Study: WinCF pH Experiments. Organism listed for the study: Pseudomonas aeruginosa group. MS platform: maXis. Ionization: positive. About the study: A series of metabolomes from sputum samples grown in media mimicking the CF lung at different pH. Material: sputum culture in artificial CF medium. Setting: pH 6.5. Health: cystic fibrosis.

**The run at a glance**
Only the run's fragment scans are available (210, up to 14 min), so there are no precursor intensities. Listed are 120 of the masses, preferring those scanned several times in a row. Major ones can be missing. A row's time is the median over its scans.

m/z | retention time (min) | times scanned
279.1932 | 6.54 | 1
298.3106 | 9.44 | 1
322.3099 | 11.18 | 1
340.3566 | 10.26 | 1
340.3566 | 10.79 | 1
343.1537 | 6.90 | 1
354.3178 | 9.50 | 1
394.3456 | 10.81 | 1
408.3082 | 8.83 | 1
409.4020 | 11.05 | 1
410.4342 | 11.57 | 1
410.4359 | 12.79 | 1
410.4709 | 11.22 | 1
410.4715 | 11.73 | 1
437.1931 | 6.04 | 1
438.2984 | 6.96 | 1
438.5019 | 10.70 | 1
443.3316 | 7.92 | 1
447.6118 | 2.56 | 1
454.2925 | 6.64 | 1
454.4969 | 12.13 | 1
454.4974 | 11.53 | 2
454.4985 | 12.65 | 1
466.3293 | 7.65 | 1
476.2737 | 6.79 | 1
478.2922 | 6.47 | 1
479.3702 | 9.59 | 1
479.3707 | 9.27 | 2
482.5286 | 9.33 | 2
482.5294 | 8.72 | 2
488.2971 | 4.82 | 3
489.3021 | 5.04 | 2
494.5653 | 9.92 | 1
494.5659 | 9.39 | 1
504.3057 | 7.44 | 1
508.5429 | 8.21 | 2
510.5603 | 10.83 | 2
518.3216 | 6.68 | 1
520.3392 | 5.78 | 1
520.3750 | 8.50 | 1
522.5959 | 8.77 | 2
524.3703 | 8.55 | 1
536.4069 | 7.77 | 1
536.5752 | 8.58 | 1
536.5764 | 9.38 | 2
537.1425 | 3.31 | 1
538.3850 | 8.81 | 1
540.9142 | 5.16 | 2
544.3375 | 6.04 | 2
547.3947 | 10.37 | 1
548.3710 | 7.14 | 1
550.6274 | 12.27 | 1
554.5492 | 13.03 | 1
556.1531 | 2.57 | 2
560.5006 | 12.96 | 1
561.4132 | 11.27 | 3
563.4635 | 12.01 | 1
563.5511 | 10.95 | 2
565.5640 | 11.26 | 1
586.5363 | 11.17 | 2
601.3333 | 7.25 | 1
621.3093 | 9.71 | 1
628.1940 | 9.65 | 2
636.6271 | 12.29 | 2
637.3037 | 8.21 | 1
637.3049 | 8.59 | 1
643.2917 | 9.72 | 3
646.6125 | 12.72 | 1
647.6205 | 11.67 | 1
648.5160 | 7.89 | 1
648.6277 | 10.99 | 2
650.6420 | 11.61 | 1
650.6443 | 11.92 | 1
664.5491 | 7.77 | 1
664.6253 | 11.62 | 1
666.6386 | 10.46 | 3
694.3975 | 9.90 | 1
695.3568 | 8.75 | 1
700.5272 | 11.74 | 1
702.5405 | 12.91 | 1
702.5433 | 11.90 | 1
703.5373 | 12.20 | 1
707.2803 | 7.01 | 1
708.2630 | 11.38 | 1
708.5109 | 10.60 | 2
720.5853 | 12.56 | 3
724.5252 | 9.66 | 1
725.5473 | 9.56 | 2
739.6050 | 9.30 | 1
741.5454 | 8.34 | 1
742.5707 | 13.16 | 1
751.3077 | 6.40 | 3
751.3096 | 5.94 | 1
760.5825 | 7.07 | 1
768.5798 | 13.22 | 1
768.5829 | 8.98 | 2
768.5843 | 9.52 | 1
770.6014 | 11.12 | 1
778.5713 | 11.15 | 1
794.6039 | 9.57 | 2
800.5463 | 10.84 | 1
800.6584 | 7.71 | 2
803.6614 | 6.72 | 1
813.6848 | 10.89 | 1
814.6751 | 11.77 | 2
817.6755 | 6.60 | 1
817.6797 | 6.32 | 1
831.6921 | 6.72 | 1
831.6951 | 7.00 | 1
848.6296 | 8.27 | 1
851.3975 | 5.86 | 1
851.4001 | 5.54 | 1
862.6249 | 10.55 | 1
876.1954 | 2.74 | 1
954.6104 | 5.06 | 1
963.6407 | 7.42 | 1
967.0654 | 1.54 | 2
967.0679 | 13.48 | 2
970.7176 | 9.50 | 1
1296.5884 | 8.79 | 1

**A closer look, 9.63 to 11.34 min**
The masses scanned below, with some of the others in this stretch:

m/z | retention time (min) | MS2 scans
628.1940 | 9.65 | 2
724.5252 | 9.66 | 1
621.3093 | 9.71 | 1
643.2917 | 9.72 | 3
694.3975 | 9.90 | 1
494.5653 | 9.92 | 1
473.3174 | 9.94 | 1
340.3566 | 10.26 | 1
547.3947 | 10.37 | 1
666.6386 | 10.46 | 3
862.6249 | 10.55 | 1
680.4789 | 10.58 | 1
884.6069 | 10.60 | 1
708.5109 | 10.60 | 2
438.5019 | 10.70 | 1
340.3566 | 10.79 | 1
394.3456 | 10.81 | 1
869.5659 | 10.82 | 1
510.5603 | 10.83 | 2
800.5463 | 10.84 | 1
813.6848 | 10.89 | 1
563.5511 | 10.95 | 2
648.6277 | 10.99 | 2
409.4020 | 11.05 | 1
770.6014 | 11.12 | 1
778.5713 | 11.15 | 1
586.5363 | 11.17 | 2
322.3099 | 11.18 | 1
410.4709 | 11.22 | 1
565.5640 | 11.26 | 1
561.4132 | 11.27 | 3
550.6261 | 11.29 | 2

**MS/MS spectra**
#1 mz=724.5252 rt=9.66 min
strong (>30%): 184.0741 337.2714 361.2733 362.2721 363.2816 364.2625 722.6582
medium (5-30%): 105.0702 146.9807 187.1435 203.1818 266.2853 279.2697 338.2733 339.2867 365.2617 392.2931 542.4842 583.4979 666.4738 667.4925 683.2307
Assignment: Tentative composition C41H75NO7P+.
Peak formulas, by exact mass: m/z 105.0702 C8H9+ | m/z 266.2853 C18H36N+ | m/z 279.2697 C19H35O+ | m/z 337.2714 C21H37O3+ | m/z 339.2867 C21H39O3+ | m/z 361.2733 C23H37O3+ | m/z 667.4925 C38H70NO6P+•

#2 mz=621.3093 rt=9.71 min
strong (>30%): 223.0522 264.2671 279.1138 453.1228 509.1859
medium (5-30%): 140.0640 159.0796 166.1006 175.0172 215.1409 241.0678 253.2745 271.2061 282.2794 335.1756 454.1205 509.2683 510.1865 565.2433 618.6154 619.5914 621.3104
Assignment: The ion is C33H51O7P2+. A better scan would help confirm this. Some main peaks are unassigned, so the spectrum may be mixed.

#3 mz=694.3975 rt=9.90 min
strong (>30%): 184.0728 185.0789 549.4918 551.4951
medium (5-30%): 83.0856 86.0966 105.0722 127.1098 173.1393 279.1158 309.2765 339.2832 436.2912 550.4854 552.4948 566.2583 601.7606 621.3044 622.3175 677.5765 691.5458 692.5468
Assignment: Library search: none. Formula: undetermined. By mass alone: 86.0966 C5H12N+, 83.0856 C6H11+.

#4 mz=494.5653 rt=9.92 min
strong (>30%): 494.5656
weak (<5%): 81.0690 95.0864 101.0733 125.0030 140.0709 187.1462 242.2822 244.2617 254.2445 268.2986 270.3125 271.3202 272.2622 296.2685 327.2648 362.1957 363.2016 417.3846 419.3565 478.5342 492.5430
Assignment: Tentative composition C34H72N+.

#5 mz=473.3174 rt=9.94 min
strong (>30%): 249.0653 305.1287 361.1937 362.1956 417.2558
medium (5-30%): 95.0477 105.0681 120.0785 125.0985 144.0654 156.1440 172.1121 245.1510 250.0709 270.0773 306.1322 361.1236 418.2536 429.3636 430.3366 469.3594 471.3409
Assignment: The ion is C29H46O3P+. A better scan would help confirm this.

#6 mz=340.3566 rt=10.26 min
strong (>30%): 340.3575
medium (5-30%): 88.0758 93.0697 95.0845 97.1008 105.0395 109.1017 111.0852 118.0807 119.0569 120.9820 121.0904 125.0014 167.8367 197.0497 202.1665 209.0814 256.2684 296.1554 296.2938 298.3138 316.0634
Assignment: Tentative composition C22H46NO+. A better scan would help confirm this.

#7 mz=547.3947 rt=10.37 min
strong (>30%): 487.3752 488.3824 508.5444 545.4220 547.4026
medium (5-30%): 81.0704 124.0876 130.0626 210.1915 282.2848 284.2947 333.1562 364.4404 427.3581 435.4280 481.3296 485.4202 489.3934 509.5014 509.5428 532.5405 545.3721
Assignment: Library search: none. Formula: undetermined. Mass differences fit C2H4O2 to 487.3752. By mass alone: 81.0704 C6H9+.

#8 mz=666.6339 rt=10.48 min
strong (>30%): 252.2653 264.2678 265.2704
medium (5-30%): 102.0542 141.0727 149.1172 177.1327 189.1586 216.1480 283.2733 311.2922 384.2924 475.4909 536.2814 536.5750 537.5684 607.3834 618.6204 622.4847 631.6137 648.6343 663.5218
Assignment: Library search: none. Formula: undetermined. By mass alone: 149.1172 C7H17O3+, 102.0542 C4H8NO2+.

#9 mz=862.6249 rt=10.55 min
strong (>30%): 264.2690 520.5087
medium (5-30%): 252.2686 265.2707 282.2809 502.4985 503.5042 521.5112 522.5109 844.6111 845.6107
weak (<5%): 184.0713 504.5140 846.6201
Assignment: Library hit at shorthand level: Hex2Cer 18:1;O2/16:0 | C46H87NO13 | [M+H]+. (dihexosylceramide).
Peak formulas, by exact mass: m/z 252.2686 C17H34N+ | m/z 264.2690 C18H34N+ | m/z 502.4985 C34H64NO+ | m/z 504.5140 C34H66NO+ | m/z 520.5087 C34H66NO2+

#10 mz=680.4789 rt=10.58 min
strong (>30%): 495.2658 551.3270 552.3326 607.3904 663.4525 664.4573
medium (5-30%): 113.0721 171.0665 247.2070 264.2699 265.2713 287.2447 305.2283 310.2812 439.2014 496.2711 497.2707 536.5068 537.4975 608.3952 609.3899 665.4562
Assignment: Likely Tris(2,4-di-tert-butylphenyl)phosphate, CC(C)(C)c1ccc(OP(=O)(Oc2ccc(C(C)(C)C)cc2C(C)(C)C)Oc2ccc(C(C)(C)C)cc2C(C)(C)C)c(C(C)(C)C)c1 (C42H63O4P, [M+NH4]+). Likely class: Organic phosphoric acids and derivatives.
Peak formulas, by exact mass: m/z 247.2070 C17H27O+ | m/z 264.2699 C18H34N+ | m/z 439.2014 C26H32O4P+ | m/z 495.2658 C30H40O4P+ | m/z 551.3270 C34H48O4P+ | m/z 607.3904 C38H56O4P+ (C4H11N lost) | m/z 609.3899 C37H56NO4P+• | m/z 663.4525 C42H64O4P+ (NH3 lost) | m/z 664.4573 C42H65O4P+•
Possible structures for C42H63O4P [M+NH4]+ (probability): Tris(2,4-di-tert-butylphenyl)phosphate, CC(C)(C)c1ccc(OP(=O)(Oc2ccc(C(C)(C)C)cc2C(C)(C)C)Oc2ccc(C(C)(C)C)cc2C(C)(C)C)c(C(C)(C)C)c1: 0.83 | none of these: 0.17

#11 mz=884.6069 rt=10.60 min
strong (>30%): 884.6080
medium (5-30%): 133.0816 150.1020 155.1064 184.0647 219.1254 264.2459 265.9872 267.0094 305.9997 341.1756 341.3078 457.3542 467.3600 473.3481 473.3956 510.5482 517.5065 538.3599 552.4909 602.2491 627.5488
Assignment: Comes out with scan 9, and together they fit one molecule, C46H87NO13, as [M+H]+ there and [M+Na]+ here. The ion is then C46H87NNaO13+.
Peak formulas, by exact mass: m/z 155.1064 C9H15O2+ | m/z 219.1254 C13H17NO2+• | m/z 341.1756 C21H25O4+ | m/z 341.3078 C24H39N+• | m/z 473.3481 C26H49O7+ | m/z 538.3599 C26H52NO10+

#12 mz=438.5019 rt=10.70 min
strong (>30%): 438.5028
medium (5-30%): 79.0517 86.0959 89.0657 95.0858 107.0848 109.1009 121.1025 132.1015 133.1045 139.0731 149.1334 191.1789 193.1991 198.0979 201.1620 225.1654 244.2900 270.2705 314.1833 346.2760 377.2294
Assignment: Tentative composition C30H64N+. A better scan would help confirm this.

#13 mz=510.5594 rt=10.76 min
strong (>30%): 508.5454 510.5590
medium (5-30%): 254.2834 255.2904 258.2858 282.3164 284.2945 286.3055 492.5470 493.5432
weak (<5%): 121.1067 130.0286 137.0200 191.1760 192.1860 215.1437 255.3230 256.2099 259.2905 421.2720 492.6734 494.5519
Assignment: Tentative composition C34H72NO+.
Peak formulas, by exact mass: m/z 254.2834 C17H36N+ | m/z 282.3164 C19H40N+ | m/z 284.2945 C18H38NO+ | m/z 492.5470 C34H70N+ (H2O lost) | m/z 510.5590 C34H72NO+ precursor
Possible structures for C34H71NO [M+H]+ (probability): 1-(hexadecylamino)octadecan-2-ol, CCCCCCCCCCCCCCCCNCC(O)CCCCCCCCCCCCCCCC: 0.05 | 1-(octadecylamino)hexadecan-2-ol, CCCCCCCCCCCCCCCCCCNCC(O)CCCCCCCCCCCCCC: 0.05 | none of these: 0.90

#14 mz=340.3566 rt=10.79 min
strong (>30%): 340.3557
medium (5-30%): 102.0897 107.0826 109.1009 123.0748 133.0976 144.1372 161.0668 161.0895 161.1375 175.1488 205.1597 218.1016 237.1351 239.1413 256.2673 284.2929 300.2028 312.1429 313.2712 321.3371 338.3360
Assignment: Tentative composition C22H46NO+. A better scan would help confirm this.

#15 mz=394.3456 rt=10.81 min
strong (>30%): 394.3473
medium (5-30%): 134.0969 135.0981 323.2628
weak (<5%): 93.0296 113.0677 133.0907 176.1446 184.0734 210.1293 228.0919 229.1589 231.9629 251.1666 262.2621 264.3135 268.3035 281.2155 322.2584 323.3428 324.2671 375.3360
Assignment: [M+H]+ of C28H43N; a weak lead is DODPA, CC(C)(C)CC(C)(C)c1ccc(Nc2ccc(C(C)(C)CC(C)(C)C)cc2)cc1 or something close to it.

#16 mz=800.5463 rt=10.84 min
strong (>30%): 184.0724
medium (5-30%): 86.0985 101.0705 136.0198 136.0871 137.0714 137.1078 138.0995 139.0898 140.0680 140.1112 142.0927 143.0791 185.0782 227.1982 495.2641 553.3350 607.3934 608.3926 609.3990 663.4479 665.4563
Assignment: Tentative composition C43H79NO10P+. Likely class: Glycerophospholipids.
Peak formulas, by exact mass: m/z 136.0871 C9H12O+• | m/z 607.3934 C31H60O9P+ | m/z 608.3926 C30H59NO9P+

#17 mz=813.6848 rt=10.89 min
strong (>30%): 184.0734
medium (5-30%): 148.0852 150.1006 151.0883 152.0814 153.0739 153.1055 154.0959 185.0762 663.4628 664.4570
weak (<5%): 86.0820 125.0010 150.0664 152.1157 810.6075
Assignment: Ion C47H94N2O6P+, likely [M+H]+ of C47H93N2O6P; structure open. Likely class: Sphingolipids.

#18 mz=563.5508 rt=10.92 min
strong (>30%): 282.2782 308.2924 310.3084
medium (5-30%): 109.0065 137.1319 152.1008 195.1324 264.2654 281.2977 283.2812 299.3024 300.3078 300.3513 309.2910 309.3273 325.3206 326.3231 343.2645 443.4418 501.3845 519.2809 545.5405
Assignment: Tentative composition C36H71N2O2+.

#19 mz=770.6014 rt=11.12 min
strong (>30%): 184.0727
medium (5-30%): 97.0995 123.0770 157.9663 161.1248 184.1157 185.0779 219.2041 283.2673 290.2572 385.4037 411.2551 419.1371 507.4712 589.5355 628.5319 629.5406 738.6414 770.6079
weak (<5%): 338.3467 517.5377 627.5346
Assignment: A weak lead: PC O-36:3, C44H84NO7P, [M+H]+.
Peak formulas, by exact mass: m/z 385.4037 C25H53O2+ | m/z 627.5346 C41H71O4+ | m/z 770.6079 C44H85NO7P+ precursor

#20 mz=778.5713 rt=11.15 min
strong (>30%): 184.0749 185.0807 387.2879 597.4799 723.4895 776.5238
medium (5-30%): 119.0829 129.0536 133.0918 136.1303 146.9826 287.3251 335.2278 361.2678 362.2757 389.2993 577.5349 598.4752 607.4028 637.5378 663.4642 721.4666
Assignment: Tentative composition C45H81NO7P+.
Peak formulas, by exact mass: m/z 129.0536 C6H9O3+ | m/z 387.2879 C25H39O3+ | m/z 607.4028 C34H58NO6P+• | m/z 663.4642 C38H66NO6P+•

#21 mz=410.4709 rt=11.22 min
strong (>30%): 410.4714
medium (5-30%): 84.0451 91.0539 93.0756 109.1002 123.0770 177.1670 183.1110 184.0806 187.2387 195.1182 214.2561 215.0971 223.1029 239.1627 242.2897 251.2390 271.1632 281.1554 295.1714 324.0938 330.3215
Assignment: Tentative composition C28H60N+. A better scan would help confirm this. Some main peaks are unassigned, so the spectrum may be mixed.

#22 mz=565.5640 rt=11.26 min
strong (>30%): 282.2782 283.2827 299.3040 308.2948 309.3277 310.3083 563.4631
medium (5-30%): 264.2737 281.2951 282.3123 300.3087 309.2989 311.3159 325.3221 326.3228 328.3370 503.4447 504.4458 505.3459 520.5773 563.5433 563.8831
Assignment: Tentative composition C36H73N2O2+. A better scan would help confirm this.
Peak formulas, by exact mass: m/z 281.2951 C18H37N2+ | m/z 282.2782 C18H36NO+ | m/z 299.3040 C18H39N2O+ | m/z 308.2948 C20H38NO+ | m/z 309.3277 C20H41N2+ | m/z 310.3083 C20H40NO+ | m/z 325.3221 C20H41N2O+

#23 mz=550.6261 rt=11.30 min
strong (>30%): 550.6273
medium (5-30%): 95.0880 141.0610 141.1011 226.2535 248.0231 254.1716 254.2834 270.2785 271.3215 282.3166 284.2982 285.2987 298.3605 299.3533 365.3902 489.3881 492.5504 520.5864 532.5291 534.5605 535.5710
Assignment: Tentative composition C38H80N+. A better scan would help confirm this.

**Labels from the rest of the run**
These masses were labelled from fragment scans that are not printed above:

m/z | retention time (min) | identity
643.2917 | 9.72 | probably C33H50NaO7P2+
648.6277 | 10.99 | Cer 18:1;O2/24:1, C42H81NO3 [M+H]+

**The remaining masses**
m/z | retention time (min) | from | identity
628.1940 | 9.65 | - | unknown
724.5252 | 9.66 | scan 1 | tentatively C41H75NO7P+
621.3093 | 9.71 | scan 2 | probably C33H51O7P2+ (the spectrum may be mixed)
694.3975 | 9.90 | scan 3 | unknown
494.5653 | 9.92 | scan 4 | tentatively C34H72N+
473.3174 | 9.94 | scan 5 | probably C29H46O3P+
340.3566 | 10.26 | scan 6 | tentatively C22H46NO+
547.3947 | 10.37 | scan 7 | unknown
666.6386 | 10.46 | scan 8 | unknown
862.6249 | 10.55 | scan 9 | putatively Hex2Cer 18:1;O2/16:0, C46H87NO13 [M+H]+
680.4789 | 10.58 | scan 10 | likely Tris(2,4-di-tert-butylphenyl)phosphate, C42H63O4P [M+NH4]+, usually a lab contaminant
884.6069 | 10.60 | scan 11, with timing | probably [M+Na]+ of the molecule that gives 862.6249 (putatively Hex2Cer 18:1;O2/16:0)
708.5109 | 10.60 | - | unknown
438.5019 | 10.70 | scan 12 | tentatively C30H64N+
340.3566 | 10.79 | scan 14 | tentatively C22H46NO+
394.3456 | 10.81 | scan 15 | tentatively DODPA or an isomer, C28H43N [M+H]+, usually a lab contaminant
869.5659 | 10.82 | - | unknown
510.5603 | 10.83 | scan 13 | tentatively C34H72NO+
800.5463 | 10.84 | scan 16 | tentatively C43H79NO10P+
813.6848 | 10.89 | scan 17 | probably C47H93N2O6P [M+H]+
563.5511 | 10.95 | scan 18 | tentatively C36H71N2O2+
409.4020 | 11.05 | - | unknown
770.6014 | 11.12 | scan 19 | tentatively PC O-36:3, C44H84NO7P [M+H]+
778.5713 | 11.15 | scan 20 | tentatively C45H81NO7P+
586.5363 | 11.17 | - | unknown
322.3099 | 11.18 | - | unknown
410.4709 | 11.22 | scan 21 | tentatively C28H60N+ (the spectrum may be mixed)
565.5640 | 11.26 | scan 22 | tentatively C36H73N2O2+
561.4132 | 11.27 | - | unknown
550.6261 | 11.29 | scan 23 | tentatively C38H80N+

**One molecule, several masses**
- At 10.55 min, 2 masses probably come from one molecule, putatively Hex2Cer 18:1;O2/16:0 (C46H87NO13): 862.6249 [M+H]+ and 884.6069 [M+Na]+.